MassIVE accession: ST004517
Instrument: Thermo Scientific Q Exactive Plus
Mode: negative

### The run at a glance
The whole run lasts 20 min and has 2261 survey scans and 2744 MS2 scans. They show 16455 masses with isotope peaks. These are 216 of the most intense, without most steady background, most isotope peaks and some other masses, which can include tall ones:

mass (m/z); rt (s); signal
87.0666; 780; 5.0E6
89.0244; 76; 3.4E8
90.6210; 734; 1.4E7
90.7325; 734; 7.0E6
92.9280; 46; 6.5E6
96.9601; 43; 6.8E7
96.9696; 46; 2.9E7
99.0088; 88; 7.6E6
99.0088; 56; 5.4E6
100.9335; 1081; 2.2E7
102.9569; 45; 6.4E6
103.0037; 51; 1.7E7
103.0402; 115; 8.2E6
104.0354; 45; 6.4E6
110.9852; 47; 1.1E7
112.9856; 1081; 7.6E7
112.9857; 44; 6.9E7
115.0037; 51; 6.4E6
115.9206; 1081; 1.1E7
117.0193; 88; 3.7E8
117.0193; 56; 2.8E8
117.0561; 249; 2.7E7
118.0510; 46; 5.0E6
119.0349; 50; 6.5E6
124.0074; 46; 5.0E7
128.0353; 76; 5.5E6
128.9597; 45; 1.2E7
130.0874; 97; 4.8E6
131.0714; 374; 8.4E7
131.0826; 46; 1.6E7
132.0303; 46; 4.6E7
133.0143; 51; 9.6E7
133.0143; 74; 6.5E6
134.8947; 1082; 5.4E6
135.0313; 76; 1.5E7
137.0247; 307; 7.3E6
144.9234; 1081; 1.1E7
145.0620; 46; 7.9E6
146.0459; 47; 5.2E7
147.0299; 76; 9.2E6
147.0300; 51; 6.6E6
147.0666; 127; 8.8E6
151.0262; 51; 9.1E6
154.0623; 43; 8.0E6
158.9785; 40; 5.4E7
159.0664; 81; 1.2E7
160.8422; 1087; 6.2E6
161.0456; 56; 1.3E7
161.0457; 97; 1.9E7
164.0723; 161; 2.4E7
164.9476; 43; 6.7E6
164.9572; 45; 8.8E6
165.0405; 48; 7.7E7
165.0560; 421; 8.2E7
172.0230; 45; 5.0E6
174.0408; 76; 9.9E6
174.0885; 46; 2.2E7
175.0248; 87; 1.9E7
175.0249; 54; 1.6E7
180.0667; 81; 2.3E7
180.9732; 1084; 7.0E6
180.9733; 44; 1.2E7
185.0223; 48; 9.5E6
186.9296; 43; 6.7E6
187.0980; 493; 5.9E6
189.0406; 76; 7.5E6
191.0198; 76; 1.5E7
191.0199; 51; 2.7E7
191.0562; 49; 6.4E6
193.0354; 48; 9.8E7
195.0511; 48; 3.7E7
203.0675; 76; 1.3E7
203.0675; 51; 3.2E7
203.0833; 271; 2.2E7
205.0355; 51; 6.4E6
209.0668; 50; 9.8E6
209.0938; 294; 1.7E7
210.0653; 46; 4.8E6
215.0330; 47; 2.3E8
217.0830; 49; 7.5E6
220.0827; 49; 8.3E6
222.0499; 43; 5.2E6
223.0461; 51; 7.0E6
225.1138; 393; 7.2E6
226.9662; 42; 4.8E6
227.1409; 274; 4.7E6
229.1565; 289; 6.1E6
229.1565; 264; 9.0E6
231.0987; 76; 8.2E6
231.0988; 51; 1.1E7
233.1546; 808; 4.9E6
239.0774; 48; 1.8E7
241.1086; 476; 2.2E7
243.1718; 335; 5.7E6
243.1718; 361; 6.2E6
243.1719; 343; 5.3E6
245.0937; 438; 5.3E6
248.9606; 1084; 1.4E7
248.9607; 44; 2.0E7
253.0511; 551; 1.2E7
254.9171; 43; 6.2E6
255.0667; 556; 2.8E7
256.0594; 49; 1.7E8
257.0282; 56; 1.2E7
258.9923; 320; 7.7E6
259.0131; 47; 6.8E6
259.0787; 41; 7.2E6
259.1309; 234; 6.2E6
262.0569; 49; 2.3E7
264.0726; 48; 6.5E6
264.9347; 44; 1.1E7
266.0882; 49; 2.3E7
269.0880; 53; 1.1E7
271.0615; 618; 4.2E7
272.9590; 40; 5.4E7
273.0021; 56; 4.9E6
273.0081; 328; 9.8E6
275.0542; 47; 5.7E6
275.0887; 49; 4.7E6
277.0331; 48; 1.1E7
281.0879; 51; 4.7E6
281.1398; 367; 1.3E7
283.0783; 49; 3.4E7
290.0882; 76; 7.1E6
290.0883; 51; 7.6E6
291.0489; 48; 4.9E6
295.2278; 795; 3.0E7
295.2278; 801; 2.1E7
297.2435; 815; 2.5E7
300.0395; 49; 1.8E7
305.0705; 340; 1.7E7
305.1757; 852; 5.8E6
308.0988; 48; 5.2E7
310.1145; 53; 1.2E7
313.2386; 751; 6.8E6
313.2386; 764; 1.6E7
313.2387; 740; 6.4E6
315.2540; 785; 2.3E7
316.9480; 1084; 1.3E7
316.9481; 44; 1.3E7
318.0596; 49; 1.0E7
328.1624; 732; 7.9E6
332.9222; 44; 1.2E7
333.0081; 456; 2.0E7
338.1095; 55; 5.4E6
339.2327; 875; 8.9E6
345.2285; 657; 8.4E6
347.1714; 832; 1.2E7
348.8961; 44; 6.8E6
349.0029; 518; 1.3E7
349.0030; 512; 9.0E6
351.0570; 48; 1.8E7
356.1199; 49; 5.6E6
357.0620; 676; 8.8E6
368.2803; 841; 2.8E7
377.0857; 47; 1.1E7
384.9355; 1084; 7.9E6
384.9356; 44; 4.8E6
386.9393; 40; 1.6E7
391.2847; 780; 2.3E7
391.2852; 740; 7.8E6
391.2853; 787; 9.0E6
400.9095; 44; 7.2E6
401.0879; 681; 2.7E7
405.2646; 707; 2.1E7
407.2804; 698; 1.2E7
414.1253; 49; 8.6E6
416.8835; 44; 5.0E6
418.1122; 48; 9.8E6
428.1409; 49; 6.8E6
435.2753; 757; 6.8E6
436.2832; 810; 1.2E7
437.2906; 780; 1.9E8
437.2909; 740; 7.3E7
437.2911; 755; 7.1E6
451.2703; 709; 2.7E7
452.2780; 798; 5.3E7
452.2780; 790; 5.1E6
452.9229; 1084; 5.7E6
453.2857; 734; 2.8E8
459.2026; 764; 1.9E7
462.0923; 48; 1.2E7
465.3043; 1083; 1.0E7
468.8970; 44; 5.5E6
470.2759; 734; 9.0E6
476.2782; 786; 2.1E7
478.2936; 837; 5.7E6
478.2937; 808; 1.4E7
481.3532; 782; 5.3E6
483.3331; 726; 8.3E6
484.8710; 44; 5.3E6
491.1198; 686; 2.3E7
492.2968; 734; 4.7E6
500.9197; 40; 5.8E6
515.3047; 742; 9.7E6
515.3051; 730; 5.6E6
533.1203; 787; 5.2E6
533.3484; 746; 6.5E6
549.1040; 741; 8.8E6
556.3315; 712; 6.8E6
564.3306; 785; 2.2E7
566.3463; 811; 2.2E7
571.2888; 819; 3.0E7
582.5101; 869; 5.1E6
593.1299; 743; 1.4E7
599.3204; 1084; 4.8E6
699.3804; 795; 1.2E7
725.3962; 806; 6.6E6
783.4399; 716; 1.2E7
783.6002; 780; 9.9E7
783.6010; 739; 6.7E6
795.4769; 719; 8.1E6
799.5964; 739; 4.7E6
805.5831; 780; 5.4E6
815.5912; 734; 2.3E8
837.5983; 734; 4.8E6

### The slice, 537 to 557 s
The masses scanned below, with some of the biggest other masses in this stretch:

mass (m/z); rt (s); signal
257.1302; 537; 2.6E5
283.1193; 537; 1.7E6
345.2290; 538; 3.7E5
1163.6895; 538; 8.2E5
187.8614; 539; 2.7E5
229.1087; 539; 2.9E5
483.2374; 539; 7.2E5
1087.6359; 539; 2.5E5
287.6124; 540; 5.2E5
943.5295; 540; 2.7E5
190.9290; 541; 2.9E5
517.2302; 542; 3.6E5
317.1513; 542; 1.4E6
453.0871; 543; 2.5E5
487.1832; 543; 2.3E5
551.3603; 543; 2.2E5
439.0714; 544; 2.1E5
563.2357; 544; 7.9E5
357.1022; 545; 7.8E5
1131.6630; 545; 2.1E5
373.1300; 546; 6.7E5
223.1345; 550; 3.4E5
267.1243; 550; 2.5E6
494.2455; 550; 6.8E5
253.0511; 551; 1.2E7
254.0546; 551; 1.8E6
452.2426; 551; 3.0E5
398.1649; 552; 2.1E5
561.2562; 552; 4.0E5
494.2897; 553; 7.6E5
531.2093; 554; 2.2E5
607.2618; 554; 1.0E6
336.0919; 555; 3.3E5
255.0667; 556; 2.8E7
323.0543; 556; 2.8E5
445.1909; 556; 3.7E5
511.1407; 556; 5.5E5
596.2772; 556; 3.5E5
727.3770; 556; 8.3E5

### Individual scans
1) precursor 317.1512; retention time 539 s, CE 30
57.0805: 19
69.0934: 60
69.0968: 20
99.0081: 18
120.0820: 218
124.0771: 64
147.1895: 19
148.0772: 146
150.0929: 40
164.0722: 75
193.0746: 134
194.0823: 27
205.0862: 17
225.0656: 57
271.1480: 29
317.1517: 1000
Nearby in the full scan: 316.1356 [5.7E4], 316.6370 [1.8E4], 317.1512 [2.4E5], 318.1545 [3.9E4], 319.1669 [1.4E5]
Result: Tentative composition C17H21N2O4-.
Annotated peaks:
  99.0081 C4H3O3-
  120.0820 C8H10N-
  124.0771 C7H10NO-
  148.0772 C9H10NO-
  150.0929 C9H12NO-
  164.0722 C9H10NO2-
  193.0746 C10H11NO3-•
  194.0823 C10H12NO3-
  205.0862 C12H13O3-
  317.1517 C17H21N2O4- precursor

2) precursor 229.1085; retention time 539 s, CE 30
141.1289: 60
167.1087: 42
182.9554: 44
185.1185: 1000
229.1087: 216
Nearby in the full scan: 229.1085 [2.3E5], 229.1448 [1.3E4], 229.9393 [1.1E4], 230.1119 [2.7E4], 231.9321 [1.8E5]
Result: Likely formula C11H18O5 ([M-H]-, ion C11H17O5-).
Annotated peaks:
  141.1289 C9H17O- loss of C2O4
  167.1087 C10H15O2- loss of CH2O3
  185.1185 C10H17O3- loss of CO2
  229.1087 C11H17O5- precursor

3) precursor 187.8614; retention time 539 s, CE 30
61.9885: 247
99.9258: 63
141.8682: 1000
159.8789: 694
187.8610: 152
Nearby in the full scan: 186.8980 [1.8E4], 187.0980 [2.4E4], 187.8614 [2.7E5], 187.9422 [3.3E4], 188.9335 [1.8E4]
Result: Reads as inorganic or metal-containing ion.

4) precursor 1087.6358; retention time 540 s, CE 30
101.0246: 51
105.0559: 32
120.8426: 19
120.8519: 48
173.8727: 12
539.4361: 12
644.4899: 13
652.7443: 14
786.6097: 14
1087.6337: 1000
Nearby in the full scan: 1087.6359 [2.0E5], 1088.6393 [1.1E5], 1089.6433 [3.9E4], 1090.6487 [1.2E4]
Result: No formula scored well. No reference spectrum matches.

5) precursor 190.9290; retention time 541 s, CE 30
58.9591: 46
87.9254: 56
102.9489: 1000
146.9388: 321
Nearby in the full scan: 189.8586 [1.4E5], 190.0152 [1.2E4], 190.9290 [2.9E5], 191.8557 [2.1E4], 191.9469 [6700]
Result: Reads as inorganic or metal-containing ion.

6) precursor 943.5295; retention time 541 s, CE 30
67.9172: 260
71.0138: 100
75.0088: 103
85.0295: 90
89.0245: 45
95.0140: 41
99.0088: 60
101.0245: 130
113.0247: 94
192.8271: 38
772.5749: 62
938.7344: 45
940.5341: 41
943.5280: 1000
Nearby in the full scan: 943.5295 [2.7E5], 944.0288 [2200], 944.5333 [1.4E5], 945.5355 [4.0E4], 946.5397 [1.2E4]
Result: Tentative composition C48H79O18-. A better scan would help confirm this.
Annotated peaks:
  71.0138 C3H3O2-
  75.0088 C2H3O3-
  85.0295 C4H5O2-
  89.0245 C3H5O3-
  95.0140 C5H3O2-
  99.0088 C4H3O3-
  101.0245 C4H5O3-
  113.0247 C5H5O3-
  943.5280 C48H79O18- precursor

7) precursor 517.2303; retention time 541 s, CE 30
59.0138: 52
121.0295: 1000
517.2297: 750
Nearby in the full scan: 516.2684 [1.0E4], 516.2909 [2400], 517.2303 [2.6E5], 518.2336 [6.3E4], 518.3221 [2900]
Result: Tentative composition C24H37O12-. Likely class: Benzene and substituted derivatives.
Annotated peaks:
  59.0138 C2H3O2-
  121.0295 C7H5O2-
  517.2297 C24H37O12- precursor
Ranked candidates for C24H38O12 [M-H]-:
  O=C(O)c1ccc(C(=O)OCCOCCOCCOCCOCCOCCOCCOCCO)cc1 (in silico) (8%)
  O=C(O)c1cccc(C(=O)OCCOCCOCCOCCOCCOCCOCCOCCO)c1 (in silico) (3%)
  O=C(O)OCCOCCOCCOCCOCCOCCOCCOCCOC(=O)c1ccccc1 (in silico) (3%)
  none of these (86%)

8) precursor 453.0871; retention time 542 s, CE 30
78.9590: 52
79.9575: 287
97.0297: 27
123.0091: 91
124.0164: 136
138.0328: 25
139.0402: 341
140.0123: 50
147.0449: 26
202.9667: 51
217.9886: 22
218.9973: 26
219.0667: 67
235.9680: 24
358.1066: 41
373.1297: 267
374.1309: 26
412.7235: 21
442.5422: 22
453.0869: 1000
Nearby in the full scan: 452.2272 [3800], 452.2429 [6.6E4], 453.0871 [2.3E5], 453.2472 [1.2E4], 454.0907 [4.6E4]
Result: Likely formula C20H22O10S ([M-H]-, ion C20H21O10S-).
Annotated peaks:
  97.0297 C5H5O2-
  124.0164 C6H4O3-•
  139.0402 C7H7O3-
  140.0123 C6H4O4-•
  147.0449 C9H7O2-
  218.9973 C7H7O6S-
  219.0667 C12H11O4-
  358.1066 C19H18O7-•
  373.1297 C20H21O7- loss of SO3
  453.0869 C20H21O10S- precursor

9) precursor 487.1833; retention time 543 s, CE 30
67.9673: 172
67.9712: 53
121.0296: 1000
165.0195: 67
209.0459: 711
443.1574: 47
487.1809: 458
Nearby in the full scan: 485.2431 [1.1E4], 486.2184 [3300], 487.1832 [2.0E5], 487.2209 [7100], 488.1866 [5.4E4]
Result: Likely formula C22H32O12 ([M-H]-, ion C22H31O12-). Likely class: Benzene and substituted derivatives.
Annotated peaks:
  121.0296 C7H5O2-
  165.0195 C8H5O4-
  209.0459 C10H9O5-
  443.1574 C20H27O11- loss of C2H4O
  487.1809 C22H31O12- precursor
Ranked candidates for C22H32O12 [M-H]-:
  O=C(O)COCCOCCOCCOCCOCCOC(=O)c1ccc(C(=O)OCCO)cc1 (in silico) (11%)
  none of these (89%)

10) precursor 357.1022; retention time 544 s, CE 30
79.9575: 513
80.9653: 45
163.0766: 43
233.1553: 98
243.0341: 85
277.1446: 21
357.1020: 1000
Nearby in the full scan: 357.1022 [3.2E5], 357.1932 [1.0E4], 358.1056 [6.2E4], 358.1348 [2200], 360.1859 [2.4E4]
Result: Tentatively Cc1c(C)c2c(c(C)c1OS(=O)(=O)O)CCC(C)(CCC(=O)O)O2 (C16H22O7S, [M-H]-).
Annotated peaks:
  80.9653 HO3S-
  163.0766 C10H11O2-
  233.1553 C15H21O2-
  243.0341 C10H11O5S-
  277.1446 C16H21O4- loss of SO3
  357.1020 C16H21O7S- precursor
Ranked candidates for C16H22O7S [M-H]-:
  Cc1c(C)c2c(c(C)c1OS(=O)(=O)O)CCC(C)(CCC(=O)O)O2 (68%)
  Cc1c(C)c(OS(=O)(=O)O)c(C)c(CCC2(C)CCC(=O)O2)c1O (9%)
  none of these (23%)

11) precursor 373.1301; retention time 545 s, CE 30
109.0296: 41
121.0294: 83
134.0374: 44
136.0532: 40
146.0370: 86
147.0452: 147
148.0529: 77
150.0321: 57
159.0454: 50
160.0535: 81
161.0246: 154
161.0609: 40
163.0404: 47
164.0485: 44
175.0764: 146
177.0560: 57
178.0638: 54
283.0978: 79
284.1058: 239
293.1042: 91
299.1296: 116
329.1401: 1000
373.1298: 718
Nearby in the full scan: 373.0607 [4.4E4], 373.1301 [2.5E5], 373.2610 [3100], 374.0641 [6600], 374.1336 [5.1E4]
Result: Ion formula C20H21O7-; adduct and structure open.
Annotated peaks:
  109.0296 C6H5O2-
  121.0294 C7H5O2-
  147.0452 C9H7O2-
  159.0454 C10H7O2-
  161.0246 C9H5O3-
  161.0609 C10H9O2-
  163.0404 C9H7O3-
  175.0764 C11H11O2-
  177.0560 C10H9O3-
  283.0978 C17H15O4- loss of C3H6O3
  284.1058 C17H16O4-•
  293.1042 C15H17O6- loss of C5H4O
  299.1296 C18H19O4- loss of C2H2O3
  329.1401 C19H21O5- loss of CO2
  373.1298 C20H21O7- precursor

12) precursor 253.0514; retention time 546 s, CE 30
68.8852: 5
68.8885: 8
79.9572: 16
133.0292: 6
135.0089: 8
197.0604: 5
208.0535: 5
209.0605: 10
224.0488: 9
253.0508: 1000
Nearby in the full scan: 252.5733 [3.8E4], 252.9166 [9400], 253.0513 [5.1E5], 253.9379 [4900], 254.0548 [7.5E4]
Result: Tentatively Daidzein, O=c1c(-c2ccc(O)cc2)coc2cc(O)ccc12 (C15H10O4, [M-H]-). Likely class: Isoflavonoids.
Annotated peaks:
  133.0292 C8H5O2-
  197.0604 C13H9O2- loss of C2O2
  208.0535 C14H8O2-•
  209.0605 C14H9O2- loss of CO2
  224.0488 C14H8O3-•
  253.0508 C15H9O4- precursor
Ranked candidates for C15H10O4 [M-H]-:
  Daidzein, O=c1c(-c2ccc(O)cc2)coc2cc(O)ccc12 (52%)
  Anhydroglycinol, Oc1ccc2c(c1)OCc1c-2oc2cc(O)ccc12 (3%)
  6-hydroxy-3-(3-hydroxyphenyl)chromen-4-one, O=c1c(-c2cccc(O)c2)coc2ccc(O)cc12 (3%)
  none of these (42%)

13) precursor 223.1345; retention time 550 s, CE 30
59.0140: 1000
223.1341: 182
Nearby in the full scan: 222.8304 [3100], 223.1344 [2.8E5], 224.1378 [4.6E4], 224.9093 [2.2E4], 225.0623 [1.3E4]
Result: Likely formula C13H20O3 ([M-H]-, ion C13H19O3-).
Annotated peaks:
  59.0140 C2H3O2-
  223.1341 C13H19O3- precursor

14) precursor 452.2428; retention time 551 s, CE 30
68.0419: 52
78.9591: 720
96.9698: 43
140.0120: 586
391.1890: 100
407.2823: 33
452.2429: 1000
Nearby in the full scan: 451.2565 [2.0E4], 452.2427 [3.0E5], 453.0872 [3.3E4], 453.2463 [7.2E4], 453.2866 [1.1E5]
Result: Likely formula C20H40NO8P ([M-H]-, ion C20H39NO8P-).
Annotated peaks:
  78.9591 O3P-
  96.9698 H2O4P-
  140.0120 C2H7NO4P-
  391.1890 C18H32O7P- loss of C2H7NO
  452.2429 C20H39NO8P- precursor

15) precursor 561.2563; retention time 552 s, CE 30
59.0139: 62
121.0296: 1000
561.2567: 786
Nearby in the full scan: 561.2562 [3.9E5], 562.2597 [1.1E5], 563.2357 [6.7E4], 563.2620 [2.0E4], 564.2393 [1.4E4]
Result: Ranked ion formulas (unconfirmed): C26H41O13-, score 0.88. Top candidate: [M-H]- of C26H42O13. Assuming C26H41O13-: assigned ions: 121.0296 C7H5O2-, 59.0139 C2H3O2-. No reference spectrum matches.

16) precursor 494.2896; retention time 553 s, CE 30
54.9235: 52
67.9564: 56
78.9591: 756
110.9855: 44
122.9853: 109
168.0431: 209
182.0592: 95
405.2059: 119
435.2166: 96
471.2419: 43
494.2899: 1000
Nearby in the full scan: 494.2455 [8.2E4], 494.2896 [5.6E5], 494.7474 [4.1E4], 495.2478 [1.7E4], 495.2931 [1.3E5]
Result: Likely formula C23H46NO8P ([M-H]-, ion C23H45NO8P-). Likely class: Glycerophospholipids.
Annotated peaks:
  78.9591 O3P-
  110.9855 CH4O4P-
  122.9853 C2H4O4P-
  168.0431 C4H11NO4P-
  182.0592 C5H13NO4P-
  405.2059 C19H34O7P- loss of C4H11NO
  435.2166 C20H36O8P- loss of C3H9N
  494.2899 C23H45NO8P- precursor

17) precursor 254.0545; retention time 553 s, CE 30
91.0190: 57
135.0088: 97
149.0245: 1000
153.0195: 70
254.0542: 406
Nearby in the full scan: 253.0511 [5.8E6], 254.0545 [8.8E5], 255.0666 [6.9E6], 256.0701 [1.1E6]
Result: Tentative composition C15H9O4-. The selected precursor is its M+1 isotope peak.

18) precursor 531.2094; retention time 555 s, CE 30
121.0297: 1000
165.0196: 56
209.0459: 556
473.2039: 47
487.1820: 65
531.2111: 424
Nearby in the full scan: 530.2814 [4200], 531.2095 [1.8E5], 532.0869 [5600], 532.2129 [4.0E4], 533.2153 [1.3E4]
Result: Likely formula C24H36O13 ([M-H]-, ion C24H35O13-). Likely class: Benzene and substituted derivatives.
Annotated peaks:
  121.0297 C7H5O2-
  165.0196 C8H5O4-
  209.0459 C10H9O5-
  473.2039 C22H33O11- loss of C2H2O2
  487.1820 C22H31O12- loss of C2H4O
  531.2111 C24H35O13- precursor
Ranked candidates for C24H36O13 [M-H]-:
  O=C(O)COCCOCCOCCOCCOCCOCCOC(=O)c1ccc(C(=O)OCCO)cc1 (in silico) (7%)
  O=C(O)COCCOCCOCCOCCOCCOCCOCCOC(=O)c1ccc(C(=O)O)cc1 (in silico) (3%)
  none of these (90%)

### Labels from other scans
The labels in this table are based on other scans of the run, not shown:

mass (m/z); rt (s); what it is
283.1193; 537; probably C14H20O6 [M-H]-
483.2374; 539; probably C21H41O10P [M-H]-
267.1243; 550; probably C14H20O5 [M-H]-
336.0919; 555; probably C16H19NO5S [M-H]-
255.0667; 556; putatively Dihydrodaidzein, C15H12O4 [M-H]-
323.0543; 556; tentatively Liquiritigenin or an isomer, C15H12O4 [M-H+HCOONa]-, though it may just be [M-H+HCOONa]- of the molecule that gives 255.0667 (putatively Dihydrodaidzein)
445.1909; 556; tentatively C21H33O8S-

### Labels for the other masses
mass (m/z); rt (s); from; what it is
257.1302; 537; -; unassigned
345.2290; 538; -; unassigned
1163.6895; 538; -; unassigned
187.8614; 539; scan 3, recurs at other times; probably an inorganic or metal-containing ion (perhaps background, or a peak's tail)
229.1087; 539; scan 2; probably C11H18O5 [M-H]-
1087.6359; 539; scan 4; unassigned
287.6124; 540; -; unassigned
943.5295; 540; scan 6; tentatively C48H79O18-
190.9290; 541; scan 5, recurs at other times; probably an inorganic or metal-containing ion (perhaps background, or a peak's tail)
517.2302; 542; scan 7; tentatively C24H37O12-
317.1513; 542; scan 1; tentatively C17H21N2O4-
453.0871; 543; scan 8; probably C20H22O10S [M-H]-
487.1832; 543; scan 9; probably C22H32O12 [M-H]-
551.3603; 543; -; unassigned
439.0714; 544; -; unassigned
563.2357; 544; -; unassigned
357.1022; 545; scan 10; tentatively Cc1c(C)c2c(c(C)c1OS(=O)(=O)O)CCC(C)(CCC(=O)O)O2, C16H22O7S [M-H]-
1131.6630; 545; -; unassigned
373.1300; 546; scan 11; C20H21O7-
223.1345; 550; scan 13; probably C13H20O3 [M-H]-
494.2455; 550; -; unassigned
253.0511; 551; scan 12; tentatively Daidzein, C15H10O4 [M-H]-
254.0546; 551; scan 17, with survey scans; probably an isotope peak of 253.0511
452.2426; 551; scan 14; probably C20H40NO8P [M-H]-
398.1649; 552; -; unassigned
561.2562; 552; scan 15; unassigned
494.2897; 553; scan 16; probably C23H46NO8P [M-H]-
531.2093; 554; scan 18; probably C24H36O13 [M-H]-
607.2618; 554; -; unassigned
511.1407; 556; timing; probably [2M-H]- of the molecule that gives 255.0667 (putatively Dihydrodaidzein)
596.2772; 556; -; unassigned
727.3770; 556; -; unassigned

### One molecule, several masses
- At 556 s, 2 masses probably come from one molecule, putatively Dihydrodaidzein (C15H12O4): 255.0667 [M-H]- and 511.1407 [2M-H]-.